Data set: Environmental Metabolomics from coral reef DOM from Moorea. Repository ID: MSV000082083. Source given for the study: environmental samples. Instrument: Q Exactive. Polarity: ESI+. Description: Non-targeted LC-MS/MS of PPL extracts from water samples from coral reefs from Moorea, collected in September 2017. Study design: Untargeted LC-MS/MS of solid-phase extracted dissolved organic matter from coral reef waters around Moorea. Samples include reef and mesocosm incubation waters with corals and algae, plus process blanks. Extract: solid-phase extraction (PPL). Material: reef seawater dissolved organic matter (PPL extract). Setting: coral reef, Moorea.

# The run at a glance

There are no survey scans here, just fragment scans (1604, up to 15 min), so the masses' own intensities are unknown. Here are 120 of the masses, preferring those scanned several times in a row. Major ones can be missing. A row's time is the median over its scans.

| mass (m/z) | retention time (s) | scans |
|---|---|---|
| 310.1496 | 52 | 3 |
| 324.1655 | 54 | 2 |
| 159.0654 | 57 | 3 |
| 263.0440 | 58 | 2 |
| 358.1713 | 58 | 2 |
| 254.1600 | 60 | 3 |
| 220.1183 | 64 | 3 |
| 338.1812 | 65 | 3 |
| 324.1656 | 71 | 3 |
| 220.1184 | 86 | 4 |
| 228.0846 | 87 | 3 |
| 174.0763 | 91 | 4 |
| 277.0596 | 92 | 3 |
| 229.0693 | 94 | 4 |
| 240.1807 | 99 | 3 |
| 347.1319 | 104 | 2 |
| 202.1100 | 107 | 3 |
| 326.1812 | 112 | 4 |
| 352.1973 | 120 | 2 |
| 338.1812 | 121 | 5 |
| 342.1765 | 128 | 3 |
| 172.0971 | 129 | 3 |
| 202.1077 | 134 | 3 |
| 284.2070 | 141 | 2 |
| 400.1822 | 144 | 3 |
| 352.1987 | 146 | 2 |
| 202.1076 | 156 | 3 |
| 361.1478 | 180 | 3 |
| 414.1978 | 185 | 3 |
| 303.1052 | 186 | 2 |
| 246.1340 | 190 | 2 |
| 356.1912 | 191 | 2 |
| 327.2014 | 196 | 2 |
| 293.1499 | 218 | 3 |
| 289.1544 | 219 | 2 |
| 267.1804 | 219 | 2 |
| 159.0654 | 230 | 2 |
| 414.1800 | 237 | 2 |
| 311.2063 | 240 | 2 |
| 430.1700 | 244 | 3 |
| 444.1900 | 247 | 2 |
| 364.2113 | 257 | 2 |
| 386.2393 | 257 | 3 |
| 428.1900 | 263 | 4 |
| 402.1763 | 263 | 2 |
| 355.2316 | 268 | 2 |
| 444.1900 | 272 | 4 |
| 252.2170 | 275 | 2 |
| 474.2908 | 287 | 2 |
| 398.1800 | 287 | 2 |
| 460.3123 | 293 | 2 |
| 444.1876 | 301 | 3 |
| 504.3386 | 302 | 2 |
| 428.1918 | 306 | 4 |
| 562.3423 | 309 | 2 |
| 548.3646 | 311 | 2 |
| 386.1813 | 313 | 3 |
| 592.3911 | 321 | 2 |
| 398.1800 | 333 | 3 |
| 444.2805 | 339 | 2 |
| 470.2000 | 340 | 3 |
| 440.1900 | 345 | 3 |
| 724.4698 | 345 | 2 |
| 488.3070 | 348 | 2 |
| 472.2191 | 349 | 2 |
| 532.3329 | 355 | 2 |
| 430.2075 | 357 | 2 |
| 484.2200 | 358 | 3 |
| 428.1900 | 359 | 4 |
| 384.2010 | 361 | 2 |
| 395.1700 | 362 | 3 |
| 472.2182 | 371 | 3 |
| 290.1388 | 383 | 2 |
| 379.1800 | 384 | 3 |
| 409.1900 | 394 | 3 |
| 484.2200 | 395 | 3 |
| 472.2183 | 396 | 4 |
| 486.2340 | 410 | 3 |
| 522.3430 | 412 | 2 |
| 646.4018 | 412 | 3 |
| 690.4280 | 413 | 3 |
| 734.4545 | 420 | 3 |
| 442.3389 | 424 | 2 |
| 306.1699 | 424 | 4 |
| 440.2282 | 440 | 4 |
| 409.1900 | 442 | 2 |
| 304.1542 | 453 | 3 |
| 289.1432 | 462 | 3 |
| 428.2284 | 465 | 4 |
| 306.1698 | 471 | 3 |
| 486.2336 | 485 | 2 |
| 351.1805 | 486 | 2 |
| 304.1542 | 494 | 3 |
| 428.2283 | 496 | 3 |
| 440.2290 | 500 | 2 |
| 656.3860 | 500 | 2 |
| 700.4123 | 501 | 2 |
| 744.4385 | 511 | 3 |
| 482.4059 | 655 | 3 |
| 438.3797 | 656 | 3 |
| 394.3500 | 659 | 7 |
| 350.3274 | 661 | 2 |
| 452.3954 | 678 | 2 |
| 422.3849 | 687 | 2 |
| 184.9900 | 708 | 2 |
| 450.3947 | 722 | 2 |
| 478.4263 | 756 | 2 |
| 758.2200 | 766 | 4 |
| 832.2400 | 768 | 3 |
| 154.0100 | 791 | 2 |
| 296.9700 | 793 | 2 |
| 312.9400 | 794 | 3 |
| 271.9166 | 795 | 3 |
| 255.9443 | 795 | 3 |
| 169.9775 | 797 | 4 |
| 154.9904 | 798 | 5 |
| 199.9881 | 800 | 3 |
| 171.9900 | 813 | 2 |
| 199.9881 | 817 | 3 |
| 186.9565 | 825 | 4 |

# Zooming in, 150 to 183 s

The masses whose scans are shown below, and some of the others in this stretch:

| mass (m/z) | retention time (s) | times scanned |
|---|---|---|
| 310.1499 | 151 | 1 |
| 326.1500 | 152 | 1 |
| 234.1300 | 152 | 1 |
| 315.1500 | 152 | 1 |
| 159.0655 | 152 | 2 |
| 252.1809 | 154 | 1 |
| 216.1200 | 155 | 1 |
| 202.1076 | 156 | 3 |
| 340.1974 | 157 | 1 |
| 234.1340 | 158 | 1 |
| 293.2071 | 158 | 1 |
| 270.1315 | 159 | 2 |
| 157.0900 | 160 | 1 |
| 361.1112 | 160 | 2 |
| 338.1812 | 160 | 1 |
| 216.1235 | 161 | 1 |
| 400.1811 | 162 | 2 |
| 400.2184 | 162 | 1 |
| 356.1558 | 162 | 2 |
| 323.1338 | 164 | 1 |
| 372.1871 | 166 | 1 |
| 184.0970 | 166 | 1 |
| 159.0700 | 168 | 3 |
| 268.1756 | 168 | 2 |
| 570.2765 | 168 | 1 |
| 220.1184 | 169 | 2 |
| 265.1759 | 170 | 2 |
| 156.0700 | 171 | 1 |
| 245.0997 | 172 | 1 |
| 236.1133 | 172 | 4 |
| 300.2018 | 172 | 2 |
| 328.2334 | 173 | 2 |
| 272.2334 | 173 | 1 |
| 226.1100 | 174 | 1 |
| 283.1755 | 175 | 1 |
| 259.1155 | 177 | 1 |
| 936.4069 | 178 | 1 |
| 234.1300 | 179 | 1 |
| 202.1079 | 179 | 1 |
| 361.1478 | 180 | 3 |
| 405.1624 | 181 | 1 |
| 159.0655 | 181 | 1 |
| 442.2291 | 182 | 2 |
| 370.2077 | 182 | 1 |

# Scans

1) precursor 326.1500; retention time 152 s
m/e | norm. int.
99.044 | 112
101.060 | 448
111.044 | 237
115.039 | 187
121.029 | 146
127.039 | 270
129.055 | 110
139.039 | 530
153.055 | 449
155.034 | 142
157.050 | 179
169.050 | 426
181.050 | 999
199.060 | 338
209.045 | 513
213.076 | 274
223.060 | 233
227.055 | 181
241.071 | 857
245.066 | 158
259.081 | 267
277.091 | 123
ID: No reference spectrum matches. Formula: undetermined. Low-mass fragments fit 153.055 C8H9O3+, 139.039 C7H7O3+, 127.039 C6H7O3+, 111.044 C6H7O2+, 101.060 C5H9O2+.

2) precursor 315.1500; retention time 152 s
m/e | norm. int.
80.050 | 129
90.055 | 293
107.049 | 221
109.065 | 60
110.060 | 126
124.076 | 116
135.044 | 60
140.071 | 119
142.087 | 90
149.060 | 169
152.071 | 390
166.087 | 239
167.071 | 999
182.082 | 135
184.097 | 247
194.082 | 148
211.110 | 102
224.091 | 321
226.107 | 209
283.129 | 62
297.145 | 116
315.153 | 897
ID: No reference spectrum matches. Formula: undetermined. Low-mass fragments fit 166.087 C9H12NO2+, 152.071 C8H10NO2+, 107.049 C7H7O+, 90.055 C3H8NO2+, 80.050 C5H6N+.

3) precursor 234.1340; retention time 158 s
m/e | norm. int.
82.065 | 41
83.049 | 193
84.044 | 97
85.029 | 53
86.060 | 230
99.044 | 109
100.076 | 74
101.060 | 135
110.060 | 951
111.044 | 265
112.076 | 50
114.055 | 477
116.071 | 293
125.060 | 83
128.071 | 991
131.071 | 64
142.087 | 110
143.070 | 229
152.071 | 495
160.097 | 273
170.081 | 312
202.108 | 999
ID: Assigned product ions: 202.108 C9H16NO4+, 128.071 C6H10NO2+, 110.060 C6H8NO+. [M+H]+ of C10H19NO5; a weak lead is N-(4-hydroxy-5,6-dimethoxy-2-methyloxan-3-yl)acetamide, COC1OC(C)C(NC(C)=O)C(O)C1OC or something close to it. Estimated probability 0.51. Likely class: Organooxygen compounds.

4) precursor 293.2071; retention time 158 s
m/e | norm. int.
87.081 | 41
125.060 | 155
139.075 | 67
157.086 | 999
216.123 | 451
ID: Ion formula probably C13H29N2O5+. Another ion of the same compound would help confirm this. Estimated probability 0.54.

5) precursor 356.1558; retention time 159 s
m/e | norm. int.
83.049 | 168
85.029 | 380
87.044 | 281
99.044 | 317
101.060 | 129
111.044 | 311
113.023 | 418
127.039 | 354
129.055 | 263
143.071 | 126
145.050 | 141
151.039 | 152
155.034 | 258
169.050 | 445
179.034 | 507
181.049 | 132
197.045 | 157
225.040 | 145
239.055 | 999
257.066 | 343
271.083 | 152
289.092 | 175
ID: Peaks explained: 239.055 C11H11O6+, 179.034 C9H7O4+. Likely formula C13H22O10 ([M+NH4]+, ion C13H26NO10+). Estimated probability 0.88.

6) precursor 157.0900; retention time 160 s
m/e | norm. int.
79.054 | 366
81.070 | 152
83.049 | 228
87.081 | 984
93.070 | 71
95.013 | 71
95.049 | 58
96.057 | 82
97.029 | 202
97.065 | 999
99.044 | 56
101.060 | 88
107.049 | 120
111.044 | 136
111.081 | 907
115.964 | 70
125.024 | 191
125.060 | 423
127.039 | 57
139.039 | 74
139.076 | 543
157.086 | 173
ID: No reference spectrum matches. Formula: undetermined.

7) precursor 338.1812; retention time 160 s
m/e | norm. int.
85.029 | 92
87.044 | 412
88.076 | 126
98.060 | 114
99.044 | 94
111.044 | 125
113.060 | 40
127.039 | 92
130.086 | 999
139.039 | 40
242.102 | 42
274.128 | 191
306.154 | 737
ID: Likely formula C14H27NO8 ([M+H]+, ion C14H28NO8+). This scan alone may not settle the call. Estimated probability 0.82.

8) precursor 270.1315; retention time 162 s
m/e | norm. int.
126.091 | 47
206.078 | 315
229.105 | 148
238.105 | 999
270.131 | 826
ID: Peaks explained: 238.105 C10H17NNaO4+, 229.105 C9H18NaO5+, 126.091 C7H12NO+. Ion formula probably C11H21NNaO5+. Estimated probability 0.62.

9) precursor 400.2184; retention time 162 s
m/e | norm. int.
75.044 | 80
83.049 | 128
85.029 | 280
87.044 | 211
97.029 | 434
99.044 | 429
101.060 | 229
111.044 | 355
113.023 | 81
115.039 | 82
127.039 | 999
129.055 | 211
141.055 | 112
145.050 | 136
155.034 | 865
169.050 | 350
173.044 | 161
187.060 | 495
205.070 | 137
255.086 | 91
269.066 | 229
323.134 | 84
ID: Fragments: 187.060 C8H11O5+, 155.034 C7H7O4+, 127.039 C6H7O3+. Ion formula probably C16H34NO10+. Estimated probability 0.79.

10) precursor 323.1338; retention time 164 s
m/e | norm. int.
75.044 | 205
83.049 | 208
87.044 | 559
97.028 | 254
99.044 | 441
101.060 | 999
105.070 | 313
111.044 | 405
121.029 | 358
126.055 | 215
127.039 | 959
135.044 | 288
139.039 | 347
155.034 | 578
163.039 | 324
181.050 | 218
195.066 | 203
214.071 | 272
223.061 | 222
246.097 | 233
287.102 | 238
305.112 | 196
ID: Ion formula probably C13H23O9+. Estimated probability 0.75.

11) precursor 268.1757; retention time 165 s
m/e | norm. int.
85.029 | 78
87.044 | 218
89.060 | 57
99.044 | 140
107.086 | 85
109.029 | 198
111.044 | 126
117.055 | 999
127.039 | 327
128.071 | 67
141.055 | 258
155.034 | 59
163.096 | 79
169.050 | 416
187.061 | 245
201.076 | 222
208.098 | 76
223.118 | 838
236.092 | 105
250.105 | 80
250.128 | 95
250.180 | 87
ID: Fragment formulas: 223.118 C9H19O6+, 141.055 C7H9O3+, 127.039 C6H7O3+, 117.055 C5H9O3+, 109.029 C6H5O2+, 87.044 C4H7O2+. Likely formula C11H22O6 ([M+NH4]+, ion C11H26NO6+). Estimated probability 0.87.

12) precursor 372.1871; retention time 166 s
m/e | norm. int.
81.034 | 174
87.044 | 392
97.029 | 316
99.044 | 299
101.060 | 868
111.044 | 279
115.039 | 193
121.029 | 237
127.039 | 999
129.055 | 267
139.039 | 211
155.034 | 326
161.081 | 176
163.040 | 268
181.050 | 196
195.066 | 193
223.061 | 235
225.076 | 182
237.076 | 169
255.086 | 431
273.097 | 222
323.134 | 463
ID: Fragment formulas: 127.039 C6H7O3+, 101.060 C5H9O2+. Likely formula C14H26O10 ([M+NH4]+, ion C14H30NO10+). Estimated probability 0.89.

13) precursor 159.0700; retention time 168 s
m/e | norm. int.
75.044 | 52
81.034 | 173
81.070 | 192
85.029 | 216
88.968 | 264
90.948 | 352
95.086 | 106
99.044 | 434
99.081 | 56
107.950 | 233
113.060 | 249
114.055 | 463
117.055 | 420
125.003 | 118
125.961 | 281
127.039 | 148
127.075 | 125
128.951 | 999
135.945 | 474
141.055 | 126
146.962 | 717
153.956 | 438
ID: Likely inorganic or metal-containing ion. This scan alone may not settle the call. Estimated probability 0.78.

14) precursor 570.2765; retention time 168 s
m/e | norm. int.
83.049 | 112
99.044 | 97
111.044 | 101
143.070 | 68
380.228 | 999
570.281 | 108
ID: Assigned product ions: 380.228 C17H34NO8+, 143.070 C7H11O3+, 111.044 C6H7O2+, 99.044 C5H7O2+, 83.049 C5H7O+. Formula only (level 4): ion C24H44NO14+; adduct uncertain.

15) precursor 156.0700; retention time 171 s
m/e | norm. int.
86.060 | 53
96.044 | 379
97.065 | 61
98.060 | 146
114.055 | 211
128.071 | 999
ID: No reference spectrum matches. Formula: undetermined.

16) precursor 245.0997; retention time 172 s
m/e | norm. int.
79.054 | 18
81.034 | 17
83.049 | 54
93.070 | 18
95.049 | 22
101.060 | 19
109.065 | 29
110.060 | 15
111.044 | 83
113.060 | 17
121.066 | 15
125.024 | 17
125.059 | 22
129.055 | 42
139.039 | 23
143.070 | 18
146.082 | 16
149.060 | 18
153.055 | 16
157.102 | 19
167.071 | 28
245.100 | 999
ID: Likely formula C9H18O6 ([M+Na]+, ion C9H18NaO6+). Another ion of the same compound would help confirm this. Estimated probability 0.93.

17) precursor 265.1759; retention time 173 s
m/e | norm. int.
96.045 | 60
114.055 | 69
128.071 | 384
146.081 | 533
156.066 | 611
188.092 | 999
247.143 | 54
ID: Ion formula probably C11H25N2O5+. Another ion of the same compound would help confirm this. Estimated probability 0.68.

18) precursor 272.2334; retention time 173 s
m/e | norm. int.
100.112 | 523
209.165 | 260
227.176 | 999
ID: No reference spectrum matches. Ranked ion formulas (unconfirmed): C14H30N3O2+, score 0.82. If right, neutral C14H29N3O2, [M+H]+. If C14H30N3O2+: assigned product ions: 227.176 C12H23N2O2+, 209.165 C12H21N2O+, 100.112 C6H14N+. Mass differences fit C2H7N to 227.176.

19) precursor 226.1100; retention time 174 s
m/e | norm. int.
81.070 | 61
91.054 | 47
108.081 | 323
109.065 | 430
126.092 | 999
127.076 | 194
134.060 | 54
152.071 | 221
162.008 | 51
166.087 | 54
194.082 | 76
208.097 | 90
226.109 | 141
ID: Fragment formulas: 126.092 C7H12NO+, 109.065 C7H9O+. Likely formula C11H15NO4 ([M+H]+, ion C11H16NO4+). Estimated probability 0.80.

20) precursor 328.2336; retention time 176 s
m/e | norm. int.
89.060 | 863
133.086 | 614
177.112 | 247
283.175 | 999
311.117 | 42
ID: Assigned product ions: 283.175 C12H27O7+, 177.112 C8H17O4+, 133.086 C6H13O3+, 89.060 C4H9O2+. Tentatively CCOCCOCCOCCOCCOCCOCCO (C14H30O7, [M+NH4]+). Estimated probability 0.62. Likely class: Organooxygen compounds.
Structure candidates for C14H30O7 [M+NH4]+, most likely first: CCOCCOCCOCCOCCOCCOCCO (0.62); other (0.38)

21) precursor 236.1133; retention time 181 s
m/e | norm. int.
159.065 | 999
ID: [M+NH4]+ of C9H14O6, probably triacetin, CC(=O)OCC(COC(C)=O)OC(C)=O. Estimated probability 0.81.
Structure candidates for C9H14O6 [M+NH4]+, most likely first: triacetin, CC(=O)OCC(COC(C)=O)OC(C)=O (0.81); 1,1-diacetyloxypropan-2-yl acetate, CC(=O)OC(C)C(OC(C)=O)OC(C)=O (0.04); other (0.15)

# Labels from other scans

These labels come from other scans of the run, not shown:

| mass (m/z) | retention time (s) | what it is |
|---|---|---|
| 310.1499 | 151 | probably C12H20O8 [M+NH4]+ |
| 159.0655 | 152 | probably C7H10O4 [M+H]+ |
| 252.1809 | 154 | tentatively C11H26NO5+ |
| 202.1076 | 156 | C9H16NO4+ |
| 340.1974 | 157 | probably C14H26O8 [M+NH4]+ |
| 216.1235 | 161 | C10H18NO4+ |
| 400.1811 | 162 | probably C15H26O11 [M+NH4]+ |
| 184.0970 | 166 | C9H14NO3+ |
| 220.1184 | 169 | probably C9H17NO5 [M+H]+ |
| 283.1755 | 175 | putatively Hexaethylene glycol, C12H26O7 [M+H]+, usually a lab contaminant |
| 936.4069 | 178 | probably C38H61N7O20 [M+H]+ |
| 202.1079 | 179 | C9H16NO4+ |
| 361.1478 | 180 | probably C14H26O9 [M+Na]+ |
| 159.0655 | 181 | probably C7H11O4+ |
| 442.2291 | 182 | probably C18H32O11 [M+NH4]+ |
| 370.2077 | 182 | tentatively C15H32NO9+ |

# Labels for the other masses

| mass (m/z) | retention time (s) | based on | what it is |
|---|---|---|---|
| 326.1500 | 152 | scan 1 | unassigned |
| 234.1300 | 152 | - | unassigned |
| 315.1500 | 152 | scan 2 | unassigned |
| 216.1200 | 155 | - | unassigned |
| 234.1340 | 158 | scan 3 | tentatively N-(4-hydroxy-5,6-dimethoxy-2-methyloxan-3-yl)acetamide or an isomer, C10H19NO5 [M+H]+ |
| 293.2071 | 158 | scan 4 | tentatively C13H29N2O5+ |
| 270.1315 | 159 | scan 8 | tentatively C11H21NNaO5+ |
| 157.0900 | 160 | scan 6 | unassigned |
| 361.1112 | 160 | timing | probably [M+Na]+ of the molecule that gives 356.1558 (C13H22O10) |
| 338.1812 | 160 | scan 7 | probably C14H27NO8 [M+H]+ |
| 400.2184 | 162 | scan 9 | tentatively C16H34NO10+ |
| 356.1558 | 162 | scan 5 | probably C13H22O10 [M+NH4]+ |
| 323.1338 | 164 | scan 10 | tentatively C13H23O9+ |
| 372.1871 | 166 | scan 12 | probably C14H26O10 [M+NH4]+ |
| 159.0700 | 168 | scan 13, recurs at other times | probably an inorganic or metal-containing ion (perhaps background, or a peak's tail) |
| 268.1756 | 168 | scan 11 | probably C11H22O6 [M+NH4]+ |
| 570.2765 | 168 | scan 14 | C24H44NO14+ |
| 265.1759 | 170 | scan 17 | tentatively C11H25N2O5+ |
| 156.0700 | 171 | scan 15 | unassigned |
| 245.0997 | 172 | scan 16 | probably C9H18O6 [M+Na]+ |
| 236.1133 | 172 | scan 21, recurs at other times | likely triacetin, C9H14O6 [M+NH4]+ (perhaps background, or a peak's tail) |
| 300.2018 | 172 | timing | probably [M+NH4]+ of the molecule that gives 283.1755 (putatively Hexaethylene glycol), usually a lab contaminant |
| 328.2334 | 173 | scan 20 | tentatively CCOCCOCCOCCOCCOCCOCCO, C14H30O7 [M+NH4]+, usually a lab contaminant |
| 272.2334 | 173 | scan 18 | unassigned |
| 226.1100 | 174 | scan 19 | probably C11H15NO4 [M+H]+ |
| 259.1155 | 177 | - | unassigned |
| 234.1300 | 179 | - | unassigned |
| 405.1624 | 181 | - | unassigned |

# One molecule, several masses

- At 162 s, 2 masses probably come from one molecule, C13H22O10: 356.1558 [M+NH4]+ and 361.1112 [M+Na]+.
- At 175 s, 2 masses probably come from one molecule, putatively Hexaethylene glycol (C12H26O7), usually a lab contaminant: 283.1755 [M+H]+ and 300.2018 [M+NH4]+.